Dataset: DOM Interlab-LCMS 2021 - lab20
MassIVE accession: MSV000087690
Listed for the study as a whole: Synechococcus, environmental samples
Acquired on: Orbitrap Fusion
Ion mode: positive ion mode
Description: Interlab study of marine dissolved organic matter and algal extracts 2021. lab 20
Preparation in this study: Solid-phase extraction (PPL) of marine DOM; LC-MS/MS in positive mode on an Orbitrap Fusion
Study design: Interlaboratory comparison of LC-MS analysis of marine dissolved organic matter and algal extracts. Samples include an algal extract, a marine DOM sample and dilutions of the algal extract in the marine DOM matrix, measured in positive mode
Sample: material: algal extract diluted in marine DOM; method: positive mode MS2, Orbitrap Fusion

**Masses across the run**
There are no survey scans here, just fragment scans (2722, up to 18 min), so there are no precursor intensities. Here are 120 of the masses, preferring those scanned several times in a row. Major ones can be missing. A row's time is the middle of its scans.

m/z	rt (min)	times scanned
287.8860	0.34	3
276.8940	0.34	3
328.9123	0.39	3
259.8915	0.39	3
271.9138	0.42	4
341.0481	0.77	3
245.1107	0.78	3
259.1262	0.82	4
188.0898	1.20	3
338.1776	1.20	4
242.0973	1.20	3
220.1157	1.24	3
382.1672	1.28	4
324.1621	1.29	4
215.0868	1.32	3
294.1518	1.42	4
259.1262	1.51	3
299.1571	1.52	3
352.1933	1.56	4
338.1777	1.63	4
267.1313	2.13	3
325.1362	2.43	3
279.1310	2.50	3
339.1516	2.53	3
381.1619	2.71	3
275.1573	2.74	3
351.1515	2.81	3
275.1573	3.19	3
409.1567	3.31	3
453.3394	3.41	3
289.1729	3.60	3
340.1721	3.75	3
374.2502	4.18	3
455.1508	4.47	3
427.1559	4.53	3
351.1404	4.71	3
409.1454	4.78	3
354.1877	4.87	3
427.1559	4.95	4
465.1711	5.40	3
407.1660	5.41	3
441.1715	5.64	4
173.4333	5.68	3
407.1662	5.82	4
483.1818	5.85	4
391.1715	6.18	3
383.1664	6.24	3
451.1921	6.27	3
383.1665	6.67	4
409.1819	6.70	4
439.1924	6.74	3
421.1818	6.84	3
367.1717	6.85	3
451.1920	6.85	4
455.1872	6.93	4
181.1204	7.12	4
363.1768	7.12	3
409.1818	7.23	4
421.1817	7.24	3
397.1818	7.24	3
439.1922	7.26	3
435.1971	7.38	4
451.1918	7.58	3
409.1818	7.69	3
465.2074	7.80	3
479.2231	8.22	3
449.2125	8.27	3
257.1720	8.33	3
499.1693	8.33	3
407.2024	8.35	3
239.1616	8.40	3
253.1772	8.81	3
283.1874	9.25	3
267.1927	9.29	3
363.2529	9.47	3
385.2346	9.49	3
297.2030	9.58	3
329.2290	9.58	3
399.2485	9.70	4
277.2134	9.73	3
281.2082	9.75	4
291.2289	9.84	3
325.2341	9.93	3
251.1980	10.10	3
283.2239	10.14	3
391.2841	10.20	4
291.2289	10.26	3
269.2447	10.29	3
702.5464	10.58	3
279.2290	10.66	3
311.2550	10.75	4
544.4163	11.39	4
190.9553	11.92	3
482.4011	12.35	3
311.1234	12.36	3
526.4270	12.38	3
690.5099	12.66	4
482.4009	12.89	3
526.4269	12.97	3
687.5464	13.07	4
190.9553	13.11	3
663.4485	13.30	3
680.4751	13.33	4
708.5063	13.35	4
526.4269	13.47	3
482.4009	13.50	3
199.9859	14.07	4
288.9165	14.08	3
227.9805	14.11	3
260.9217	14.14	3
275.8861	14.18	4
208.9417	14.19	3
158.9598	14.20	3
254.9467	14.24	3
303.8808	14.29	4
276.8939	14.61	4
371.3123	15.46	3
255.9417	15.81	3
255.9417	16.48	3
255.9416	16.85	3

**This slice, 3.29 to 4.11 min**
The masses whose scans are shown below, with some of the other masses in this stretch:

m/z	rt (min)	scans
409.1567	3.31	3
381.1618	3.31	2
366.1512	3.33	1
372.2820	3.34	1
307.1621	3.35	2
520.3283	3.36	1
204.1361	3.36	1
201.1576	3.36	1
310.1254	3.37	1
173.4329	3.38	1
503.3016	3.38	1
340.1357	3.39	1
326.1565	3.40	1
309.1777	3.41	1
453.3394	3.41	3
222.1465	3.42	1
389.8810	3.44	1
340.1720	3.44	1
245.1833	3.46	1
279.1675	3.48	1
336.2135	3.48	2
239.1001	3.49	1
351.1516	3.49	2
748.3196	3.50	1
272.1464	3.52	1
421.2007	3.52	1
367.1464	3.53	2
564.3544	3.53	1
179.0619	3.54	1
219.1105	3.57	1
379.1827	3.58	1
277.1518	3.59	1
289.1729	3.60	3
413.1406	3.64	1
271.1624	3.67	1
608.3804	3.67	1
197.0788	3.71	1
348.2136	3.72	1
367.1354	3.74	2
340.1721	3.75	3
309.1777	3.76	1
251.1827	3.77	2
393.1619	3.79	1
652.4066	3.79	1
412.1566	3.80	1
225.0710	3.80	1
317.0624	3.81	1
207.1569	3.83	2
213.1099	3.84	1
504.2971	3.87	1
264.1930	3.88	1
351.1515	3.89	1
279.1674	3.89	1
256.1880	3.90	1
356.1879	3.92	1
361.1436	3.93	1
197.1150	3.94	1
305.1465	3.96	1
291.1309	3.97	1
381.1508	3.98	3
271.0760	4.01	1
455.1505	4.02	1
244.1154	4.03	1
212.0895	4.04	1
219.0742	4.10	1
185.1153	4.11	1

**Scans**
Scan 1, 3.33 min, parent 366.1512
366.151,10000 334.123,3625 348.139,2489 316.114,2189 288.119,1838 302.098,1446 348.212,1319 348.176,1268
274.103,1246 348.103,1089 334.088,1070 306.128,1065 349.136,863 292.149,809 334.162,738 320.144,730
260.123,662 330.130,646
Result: C18H24NO7+; most likely C18H23NO7 as [M+H]+. No structure assigned.

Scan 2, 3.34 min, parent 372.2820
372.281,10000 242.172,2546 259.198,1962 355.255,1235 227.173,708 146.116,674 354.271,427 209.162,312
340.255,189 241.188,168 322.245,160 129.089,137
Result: C19H38N3O4+; most likely C19H37N3O4 as [M+H]+. No structure assigned.
Annotated peaks: 372.281 = C19H38N3O4+ (precursor); 355.255 = C19H35N2O4+ loss of NH3; 354.271 = C19H36N3O3+ loss of H2O; 340.255 = C18H34N3O3+ loss of CH4O; 322.245 = C18H32N3O2+; 259.198 = C13H27N2O3+ loss of C6H11NO; 242.172 = C13H24NO3+ loss of C6H14N2O; 241.188 = C13H25N2O2+ loss of C6H13NO2; 227.173 = C12H23N2O2+ loss of C7H15NO2; 209.162 = C12H21N2O+ loss of C7H17NO3; 146.116 = C7H16NO2+; 129.089 = C7H13O2+
Chance of each structure for C19H37N3O4 [M+H]+: COC(=O)CCCCCNC(=O)CCCCCNC(=O)CCCCCN (in silico) 0.21; something else 0.79

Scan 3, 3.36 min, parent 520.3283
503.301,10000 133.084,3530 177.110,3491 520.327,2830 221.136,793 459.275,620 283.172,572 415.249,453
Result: [M+NH4]+ of C22H46O12, probably undecaethylene glycol, OCCOCCOCCOCCOCCOCCOCCOCCOCCOCCOCCO. Likely class: Organooxygen compounds.
Annotated peaks: 520.327 = C22H50NO12+ (precursor); 503.301 = C22H47O12+ loss of NH3; 459.275 = C20H43O11+ from *OCCOCCOCCOCCOCCOCCOCCOCCOCCOCCO; 415.249 = C18H39O10+ from *OCCOCCOCCOCCOCCOCCOCCOCCOCCO; 283.172 = C12H27O7+ from *OCCOCCOCCOCCOCCOCCO; 221.136 = C10H21O5+ from *CCOCCOCCOCCOCCO; 177.110 = C8H17O4+ from *CCOCCOCCOCCO; 133.084 = C6H13O3+ from *CCOCCOCCO
Chance of each structure for C22H46O12 [M+NH4]+: undecaethylene glycol, OCCOCCOCCOCCOCCOCCOCCOCCOCCOCCOCCO 0.83; something else 0.17

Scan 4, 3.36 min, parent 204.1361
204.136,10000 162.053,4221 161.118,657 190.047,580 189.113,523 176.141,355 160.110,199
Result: Composition C13H18NO+; not identified further. This ion alone may not settle the call.

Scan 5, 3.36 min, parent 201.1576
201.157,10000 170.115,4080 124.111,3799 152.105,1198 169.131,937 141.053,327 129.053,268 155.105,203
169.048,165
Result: Composition C10H21N2O2+; not identified further.
Annotated peaks: 201.157 = C10H21N2O2+ (precursor); 170.115 = C9H16NO2+ loss of CH5N; 169.131 = C9H17N2O+ loss of CH4O; 155.105 = C9H15O2+ loss of CH6N2; 152.105 = C9H14NO+; 124.111 = C8H14N+ loss of C2H7NO2

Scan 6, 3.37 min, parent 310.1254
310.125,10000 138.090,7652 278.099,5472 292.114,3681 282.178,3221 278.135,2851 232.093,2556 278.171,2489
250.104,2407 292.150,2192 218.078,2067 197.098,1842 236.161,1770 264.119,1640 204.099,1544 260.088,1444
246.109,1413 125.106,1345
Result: Composition C15H20NO6+; not identified further.
Annotated peaks: 310.125 = C15H20NO6+ (precursor); 292.114 = C15H18NO5+ loss of H2O; 278.099 = C14H16NO5+ loss of CH4O; 264.119 = C14H18NO4+ loss of CH2O2; 260.088 = C14H14NO4+; 250.104 = C13H16NO4+ loss of C2H4O2; 246.109 = C14H16NO3+ loss of CH2O2 + H2O; 232.093 = C13H14NO3+ loss of C2H6O3; 218.078 = C12H12NO3+ loss of C3H8O3; 204.099 = C12H14NO2+ loss of C3H6O4; 138.090 = C8H12NO+ loss of C7H8O5

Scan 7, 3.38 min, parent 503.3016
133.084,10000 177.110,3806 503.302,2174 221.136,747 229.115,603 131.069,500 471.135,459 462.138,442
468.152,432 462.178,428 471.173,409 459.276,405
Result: Comes out with scan 3, and the two masses fit one molecule, C22H46O12, as [M+NH4]+ there and [M+H]+ here. [M+H]+ of C22H46O12, probably undecaethylene glycol, OCCOCCOCCOCCOCCOCCOCCOCCOCCOCCOCCO. Likely class: Organooxygen compounds.
Annotated peaks: 503.302 = C22H47O12+ (precursor); 459.276 = C20H43O11+ loss of C2H4O; 221.136 = C10H21O5+ from *CCOCCOCCOCCOCCO; 177.110 = C8H17O4+ from *CCOCCOCCOCCO; 133.084 = C6H13O3+ from *CCOCCOCCO; 131.069 = C6H11O3+
Chance of each structure for C22H46O12 [M+H]+: undecaethylene glycol, OCCOCCOCCOCCOCCOCCOCCOCCOCCOCCOCCO 0.85; something else 0.15

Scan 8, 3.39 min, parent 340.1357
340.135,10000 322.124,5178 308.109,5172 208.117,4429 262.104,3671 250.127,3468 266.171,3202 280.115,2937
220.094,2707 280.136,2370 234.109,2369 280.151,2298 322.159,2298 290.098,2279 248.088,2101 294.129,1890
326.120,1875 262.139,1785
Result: C16H22NO7+; most likely C16H21NO7 as [M+H]+. No structure assigned.
Annotated peaks: 340.135 = C16H22NO7+ (precursor); 326.120 = C15H20NO7+ loss of CH2; 322.124 = C16H20NO6+ loss of H2O; 308.109 = C15H18NO6+ loss of CH4O; 290.098 = C15H16NO5+; 280.115 = C14H18NO5+ loss of C2H4O2; 262.104 = C14H16NO4+ loss of C2H6O3; 234.109 = C13H16NO3+ loss of C3H6O4; 220.094 = C12H14NO3+ loss of C4H8O4

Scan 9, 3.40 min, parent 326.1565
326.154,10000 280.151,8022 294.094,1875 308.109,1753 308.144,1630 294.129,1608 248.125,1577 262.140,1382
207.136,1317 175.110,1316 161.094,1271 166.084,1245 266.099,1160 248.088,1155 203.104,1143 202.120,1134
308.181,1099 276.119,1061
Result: C16H24NO6+; most likely C16H23NO6 as [M+H]+. No structure assigned. Likely class: Carboxylic acids and derivatives.
Annotated peaks: 326.154 = C16H24NO6+ (precursor); 280.151 = C15H22NO4+ loss of CH2O2; 276.119 = C15H18NO4+; 266.099 = C13H16NO5+ loss of C3H8O; 262.140 = C15H20NO3+ loss of CH2O2 + H2O; 248.125 = C14H18NO3+ loss of C2H6O3; 248.088 = C13H14NO4+; 207.136 = C13H19O2+ loss of C3H5NO4; 203.104 = C13H15O2+ loss of C3H9NO4; 202.120 = C13H16NO+ loss of C3H8O5; 175.110 = C12H15O+ loss of C4H9NO5; 166.084 = C9H12NO2+ loss of C7H12O4; 161.094 = C11H13O+ loss of C5H11NO5
Chance of each structure for C16H23NO6 [M+H]+: COC(=O)CC1C(C(C)=CC=CC(C)C(=O)O)CNC1C(=O)O (in silico) 0.09; CC(=CC=CC(C)(C)C(=O)O)C1CNC(C(=O)O)C1CC(=O)O 0.06; COC(=O)C(C)C=CC=C(C)C1CNC(C(=O)O)C1CC(=O)O (in silico) 0.03; something else 0.82

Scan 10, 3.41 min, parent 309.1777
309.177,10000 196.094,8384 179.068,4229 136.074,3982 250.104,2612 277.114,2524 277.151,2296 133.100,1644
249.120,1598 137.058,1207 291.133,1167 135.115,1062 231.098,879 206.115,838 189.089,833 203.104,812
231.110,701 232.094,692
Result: C16H25N2O4+; most likely C16H24N2O4 as [M+H]+. No structure assigned.
Annotated peaks: 309.177 = C16H25N2O4+ (precursor); 277.151 = C15H21N2O3+ loss of CH4O; 250.104 = C13H16NO4+ loss of C3H9N; 249.120 = C13H17N2O3+ loss of C3H8O; 232.094 = C13H14NO3+; 231.110 = C13H15N2O2+; 231.098 = C14H15O3+; 206.115 = C12H16NO2+ loss of C4H9NO2; 203.104 = C13H15O2+ loss of C3H10N2O2; 196.094 = C10H14NO3+ loss of C6H11NO; 189.089 = C12H13O2+ loss of C4H12N2O2; 179.068 = C10H11O3+ loss of C6H14N2O; 137.058 = C8H9O2+ loss of C8H16N2O2; 136.074 = C8H10NO+ loss of C8H15NO3; 135.115 = C10H15+ loss of C6H10N2O4; 133.100 = C10H13+ loss of C6H12N2O4

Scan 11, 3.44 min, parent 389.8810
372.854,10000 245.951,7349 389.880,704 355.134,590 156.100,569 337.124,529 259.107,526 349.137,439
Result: Losses from the precursor: NH3 to 372.854. Small ions: 156.100 C8H14NO2+.

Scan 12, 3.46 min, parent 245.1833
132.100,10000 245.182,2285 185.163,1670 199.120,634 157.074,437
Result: C12H25N2O3+; most likely C12H24N2O3 as [M+H]+. No structure assigned. Likely class: Carboxylic acids and derivatives.
Annotated peaks: 245.182 = C12H25N2O3+ (precursor); 185.163 = C10H21N2O+ loss of C2H4O2; 132.100 = C6H14NO2+ loss of C6H11NO

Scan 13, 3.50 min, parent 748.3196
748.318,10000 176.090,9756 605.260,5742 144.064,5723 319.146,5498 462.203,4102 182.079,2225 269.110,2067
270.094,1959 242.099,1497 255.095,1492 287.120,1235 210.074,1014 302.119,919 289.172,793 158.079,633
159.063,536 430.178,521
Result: Small ions: 158.079 C7H12NO3+, 144.064 C6H10NO3+.

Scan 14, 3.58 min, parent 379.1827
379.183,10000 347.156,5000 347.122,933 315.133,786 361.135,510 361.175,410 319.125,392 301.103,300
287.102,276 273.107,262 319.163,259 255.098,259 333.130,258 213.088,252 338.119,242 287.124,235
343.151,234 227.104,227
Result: Candidate ion formulas, none certain: C19H27N2O6+ 0.63. If right, neutral C19H26N2O6, [M+H]+. Assuming C19H27N2O6+: fragment formulas: 347.156 C18H23N2O5+, 333.130 C18H21O6+, 319.125 C16H19N2O5+, 301.103 C17H17O5+, 287.124 C17H19O4+, 255.098 C16H15O3+, 227.104 C15H15O2+, 213.088 C14H13O2+. Losses from the precursor: CH4O to 347.156.

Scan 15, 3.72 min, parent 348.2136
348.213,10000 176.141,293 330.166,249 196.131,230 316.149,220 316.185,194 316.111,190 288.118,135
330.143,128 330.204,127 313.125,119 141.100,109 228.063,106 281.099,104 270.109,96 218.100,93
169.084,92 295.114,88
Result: C20H30NO4+; most likely C20H29NO4 as [M+H]+. No structure assigned.

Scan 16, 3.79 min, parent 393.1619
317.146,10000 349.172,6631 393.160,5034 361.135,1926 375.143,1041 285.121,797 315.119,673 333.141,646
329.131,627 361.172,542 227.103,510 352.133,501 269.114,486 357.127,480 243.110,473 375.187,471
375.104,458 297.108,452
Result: C19H25N2O7+; most likely C19H24N2O7 as [M+H]+. No structure assigned.
Annotated peaks: 393.160 = C19H25N2O7+ (precursor); 361.135 = C18H21N2O6+ loss of CH4O; 349.172 = C18H25N2O5+ loss of CO2; 333.141 = C17H21N2O5+ loss of C2H4O2; 329.131 = C14H21N2O7+ loss of C5H4; 317.146 = C17H21N2O4+ loss of C2H4O3; 315.119 = C18H19O5+ loss of CH6N2O2; 297.108 = C18H17O4+; 285.121 = C16H17N2O3+ loss of C3H8O4; 269.114 = C17H17O3+ loss of C2H8N2O4; 243.110 = C14H15N2O2+ loss of C5H10O5; 227.103 = C15H15O2+ loss of C4H10N2O5

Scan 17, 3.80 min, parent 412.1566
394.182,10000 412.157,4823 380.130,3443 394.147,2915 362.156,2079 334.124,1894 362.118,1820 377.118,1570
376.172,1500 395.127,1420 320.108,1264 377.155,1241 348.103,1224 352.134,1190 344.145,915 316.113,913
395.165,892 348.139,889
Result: Composition C19H26NO9+; not identified further.

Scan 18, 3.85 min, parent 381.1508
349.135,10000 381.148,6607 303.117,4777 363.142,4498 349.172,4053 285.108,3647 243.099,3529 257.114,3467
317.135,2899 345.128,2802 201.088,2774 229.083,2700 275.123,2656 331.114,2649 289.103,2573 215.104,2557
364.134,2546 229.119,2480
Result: C19H25O8+; most likely C19H24O8 as [M+H]+. No structure assigned.
Annotated peaks: 381.148 = C19H25O8+ (precursor); 345.128 = C19H21O6+ loss of 2 H2O; 331.114 = C18H19O6+; 317.135 = C18H21O5+ loss of CH2O2 + H2O; 289.103 = C16H17O5+ loss of C3H8O3; 285.108 = C17H17O4+; 257.114 = C16H17O3+ loss of C3H8O5; 243.099 = C15H15O3+ loss of C4H10O5; 229.119 = C15H17O2+ loss of C4H8O6; 229.083 = C14H13O3+ loss of C5H12O5; 215.104 = C14H15O2+ loss of C5H10O6; 201.088 = C13H13O2+ loss of C6H12O6

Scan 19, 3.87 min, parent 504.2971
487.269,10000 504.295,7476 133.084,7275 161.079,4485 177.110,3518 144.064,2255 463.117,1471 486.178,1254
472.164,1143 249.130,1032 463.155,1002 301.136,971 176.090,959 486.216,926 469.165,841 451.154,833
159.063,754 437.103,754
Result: Candidate ion formulas, none certain: C21H46NO12+ 0.61. If right, neutral C21H42O12, [M+NH4]+. Assuming C21H46NO12+: fragments: 487.269 C21H43O12+, 249.130 C11H21O6+, 177.110 C8H17O4+, 176.090 C7H14NO4+, 161.079 C7H13O4+, 159.063 C7H11O4+, 133.084 C6H13O3+. Losses from the precursor: NH3 to 487.269.

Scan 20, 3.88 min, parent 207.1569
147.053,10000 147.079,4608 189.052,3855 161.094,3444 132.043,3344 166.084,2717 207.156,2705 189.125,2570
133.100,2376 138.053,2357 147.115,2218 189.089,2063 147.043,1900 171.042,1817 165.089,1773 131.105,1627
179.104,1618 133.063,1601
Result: Ion formula probably C10H23O4+. The call may need more than this one scan. Some main peaks are unassigned, so the spectrum may be mixed.

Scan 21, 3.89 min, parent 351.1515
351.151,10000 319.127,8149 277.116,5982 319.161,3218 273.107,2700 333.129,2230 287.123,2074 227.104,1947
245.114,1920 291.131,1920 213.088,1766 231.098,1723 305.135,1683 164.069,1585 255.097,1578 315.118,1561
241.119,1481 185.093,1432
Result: Ion formula probably C17H23N2O6+. The call may need more than this one scan.
Annotated peaks: 351.151 = C17H23N2O6+ (precursor); 291.131 = C15H19N2O4+ loss of C2H4O2; 277.116 = C14H17N2O4+ loss of C3H6O2; 245.114 = C15H17O3+ loss of C2H6N2O3; 241.119 = C16H17O2+ loss of CH6N2O4; 231.098 = C14H15O3+ loss of C3H8N2O3; 227.104 = C15H15O2+ loss of C2H8N2O4; 213.088 = C14H13O2+ loss of C3H10N2O4; 185.093 = C13H13O+ loss of C4H10N2O5; 164.069 = C9H10NO2+ loss of C8H13NO4

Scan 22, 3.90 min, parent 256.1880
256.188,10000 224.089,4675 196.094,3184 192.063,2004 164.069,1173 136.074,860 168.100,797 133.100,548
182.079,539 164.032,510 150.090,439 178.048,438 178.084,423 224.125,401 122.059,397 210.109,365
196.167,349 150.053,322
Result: Small ions: 168.100 C9H14NO2+.

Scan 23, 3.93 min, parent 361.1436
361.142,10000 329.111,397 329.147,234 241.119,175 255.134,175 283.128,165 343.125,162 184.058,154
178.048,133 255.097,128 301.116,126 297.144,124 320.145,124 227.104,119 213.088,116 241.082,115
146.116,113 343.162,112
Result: Small ions: 146.116 C7H16NO2+.

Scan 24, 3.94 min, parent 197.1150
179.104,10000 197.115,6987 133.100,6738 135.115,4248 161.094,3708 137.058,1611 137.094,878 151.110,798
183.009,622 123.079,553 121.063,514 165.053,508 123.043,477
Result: [M+H]+ of C11H16O3, probably Loliolide, CC1(C)CC(O)CC2(C)OC(=O)C=C12.
Annotated peaks: 197.115 = C11H17O3+ (precursor); 179.104 = C11H15O2+ loss of H2O; 161.094 = C11H13O+ loss of 2 H2O; 151.110 = C10H15O+ loss of CH2O2; 137.094 = C9H13O+ loss of C2H4O2; 137.058 = C8H9O2+ loss of C3H8O; 135.115 = C10H15+ loss of CH2O3; 133.100 = C10H13+ loss of CH2O2 + H2O; 123.079 = C8H11O+ loss of C3H6O2; 123.043 = C7H7O2+ loss of C4H10O; 121.063 = C8H9O+ loss of C3H8O2
Chance of each structure for C11H16O3 [M+H]+: Loliolide, CC1(C)CC(O)CC2(C)OC(=O)C=C12 0.85; something else 0.15

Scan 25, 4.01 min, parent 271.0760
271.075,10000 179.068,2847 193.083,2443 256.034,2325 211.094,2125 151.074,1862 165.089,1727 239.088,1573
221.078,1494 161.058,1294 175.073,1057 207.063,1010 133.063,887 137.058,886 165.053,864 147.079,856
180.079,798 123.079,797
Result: Likely calcium adduct ion: CaC10H19N2O2S+.

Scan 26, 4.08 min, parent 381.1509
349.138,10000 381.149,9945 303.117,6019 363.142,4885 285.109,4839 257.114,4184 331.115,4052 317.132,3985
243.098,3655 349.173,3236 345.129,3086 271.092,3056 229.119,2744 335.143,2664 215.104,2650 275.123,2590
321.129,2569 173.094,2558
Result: C19H25O8+; most likely C19H24O8 as [M+H]+. No structure assigned.
Annotated peaks: 381.149 = C19H25O8+ (precursor); 345.129 = C19H21O6+ loss of 2 H2O; 331.115 = C18H19O6+; 321.129 = C17H21O6+ loss of C2H4O2; 285.109 = C17H17O4+; 257.114 = C16H17O3+ loss of C3H8O5; 243.098 = C15H15O3+ loss of C4H10O5; 229.119 = C15H17O2+ loss of C4H8O6; 215.104 = C14H15O2+ loss of C5H10O6; 173.094 = C12H13O+

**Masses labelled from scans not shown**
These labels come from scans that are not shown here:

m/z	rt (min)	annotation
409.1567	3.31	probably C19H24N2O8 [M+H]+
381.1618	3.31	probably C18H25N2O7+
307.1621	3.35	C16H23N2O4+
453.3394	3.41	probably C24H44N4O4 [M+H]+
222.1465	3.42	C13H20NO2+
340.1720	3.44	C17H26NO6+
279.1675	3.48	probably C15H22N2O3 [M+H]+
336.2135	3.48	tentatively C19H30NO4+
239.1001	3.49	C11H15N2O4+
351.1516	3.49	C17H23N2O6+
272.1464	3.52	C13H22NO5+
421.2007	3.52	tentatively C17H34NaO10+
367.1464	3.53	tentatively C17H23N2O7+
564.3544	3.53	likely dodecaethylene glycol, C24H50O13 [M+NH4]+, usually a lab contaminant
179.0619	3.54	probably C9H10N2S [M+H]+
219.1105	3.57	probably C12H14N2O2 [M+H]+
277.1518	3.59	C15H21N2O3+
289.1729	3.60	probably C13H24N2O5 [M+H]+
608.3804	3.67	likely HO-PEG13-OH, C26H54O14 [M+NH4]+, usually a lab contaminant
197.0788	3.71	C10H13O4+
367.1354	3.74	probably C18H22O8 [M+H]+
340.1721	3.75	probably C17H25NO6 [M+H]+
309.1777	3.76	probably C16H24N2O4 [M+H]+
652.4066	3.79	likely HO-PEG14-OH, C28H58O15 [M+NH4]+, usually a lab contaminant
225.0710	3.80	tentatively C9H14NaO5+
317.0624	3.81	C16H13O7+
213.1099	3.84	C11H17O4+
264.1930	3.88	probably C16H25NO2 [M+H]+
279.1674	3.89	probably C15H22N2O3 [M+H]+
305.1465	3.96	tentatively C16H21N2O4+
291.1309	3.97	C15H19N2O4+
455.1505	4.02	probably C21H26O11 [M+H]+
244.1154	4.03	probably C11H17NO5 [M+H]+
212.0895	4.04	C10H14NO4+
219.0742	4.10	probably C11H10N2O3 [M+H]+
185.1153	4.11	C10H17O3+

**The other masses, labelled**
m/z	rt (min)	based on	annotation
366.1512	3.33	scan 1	probably C18H23NO7 [M+H]+
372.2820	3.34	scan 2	probably C19H37N3O4 [M+H]+
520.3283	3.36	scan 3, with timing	probably [M+NH4]+ of the molecule that gives 503.3016 (likely undecaethylene glycol), usually a lab contaminant
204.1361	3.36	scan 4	probably C13H18NO+
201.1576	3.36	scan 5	C10H21N2O2+
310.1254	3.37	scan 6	C15H20NO6+
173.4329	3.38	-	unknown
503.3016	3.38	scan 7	likely undecaethylene glycol, C22H46O12 [M+H]+, usually a lab contaminant
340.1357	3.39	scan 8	probably C16H21NO7 [M+H]+
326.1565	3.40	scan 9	probably C16H23NO6 [M+H]+
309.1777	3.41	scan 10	probably C16H24N2O4 [M+H]+
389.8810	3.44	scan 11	unknown
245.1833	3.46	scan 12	probably C12H24N2O3 [M+H]+
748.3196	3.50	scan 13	unknown
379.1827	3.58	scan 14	unknown
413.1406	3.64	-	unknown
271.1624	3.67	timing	probably [M+H-H2O]+ of the molecule that gives 289.1729 (C13H24N2O5)
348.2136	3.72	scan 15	probably C20H29NO4 [M+H]+
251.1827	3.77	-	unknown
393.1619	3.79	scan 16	probably C19H24N2O7 [M+H]+
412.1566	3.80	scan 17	probably C19H26NO9+
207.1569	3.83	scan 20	tentatively C10H23O4+ (the spectrum may be mixed)
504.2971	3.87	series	likely a PEG-type polymer or detergent, one of a series 44.026 Da apart in neutral mass
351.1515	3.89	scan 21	tentatively C17H23N2O6+
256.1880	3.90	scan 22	unknown
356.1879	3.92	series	likely a PEG-type polymer or detergent, one of a series 44.026 Da apart in neutral mass
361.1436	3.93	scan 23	unknown
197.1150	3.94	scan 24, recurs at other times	likely Loliolide, C11H16O3 [M+H]+ (perhaps background, or a peak's tail)
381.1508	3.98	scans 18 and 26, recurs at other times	probably C19H24O8 [M+H]+ (perhaps background, or a peak's tail)
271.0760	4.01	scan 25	probably a calcium adduct ion

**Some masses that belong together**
- At 3.38 min, 2 masses probably come from one molecule, likely undecaethylene glycol (C22H46O12), usually a lab contaminant: 503.3016 [M+H]+ and 520.3283 [M+NH4]+.
- At 3.60 min, 2 masses probably come from one molecule, C13H24N2O5: 289.1729 [M+H]+ and 271.1624 [M+H-H2O]+.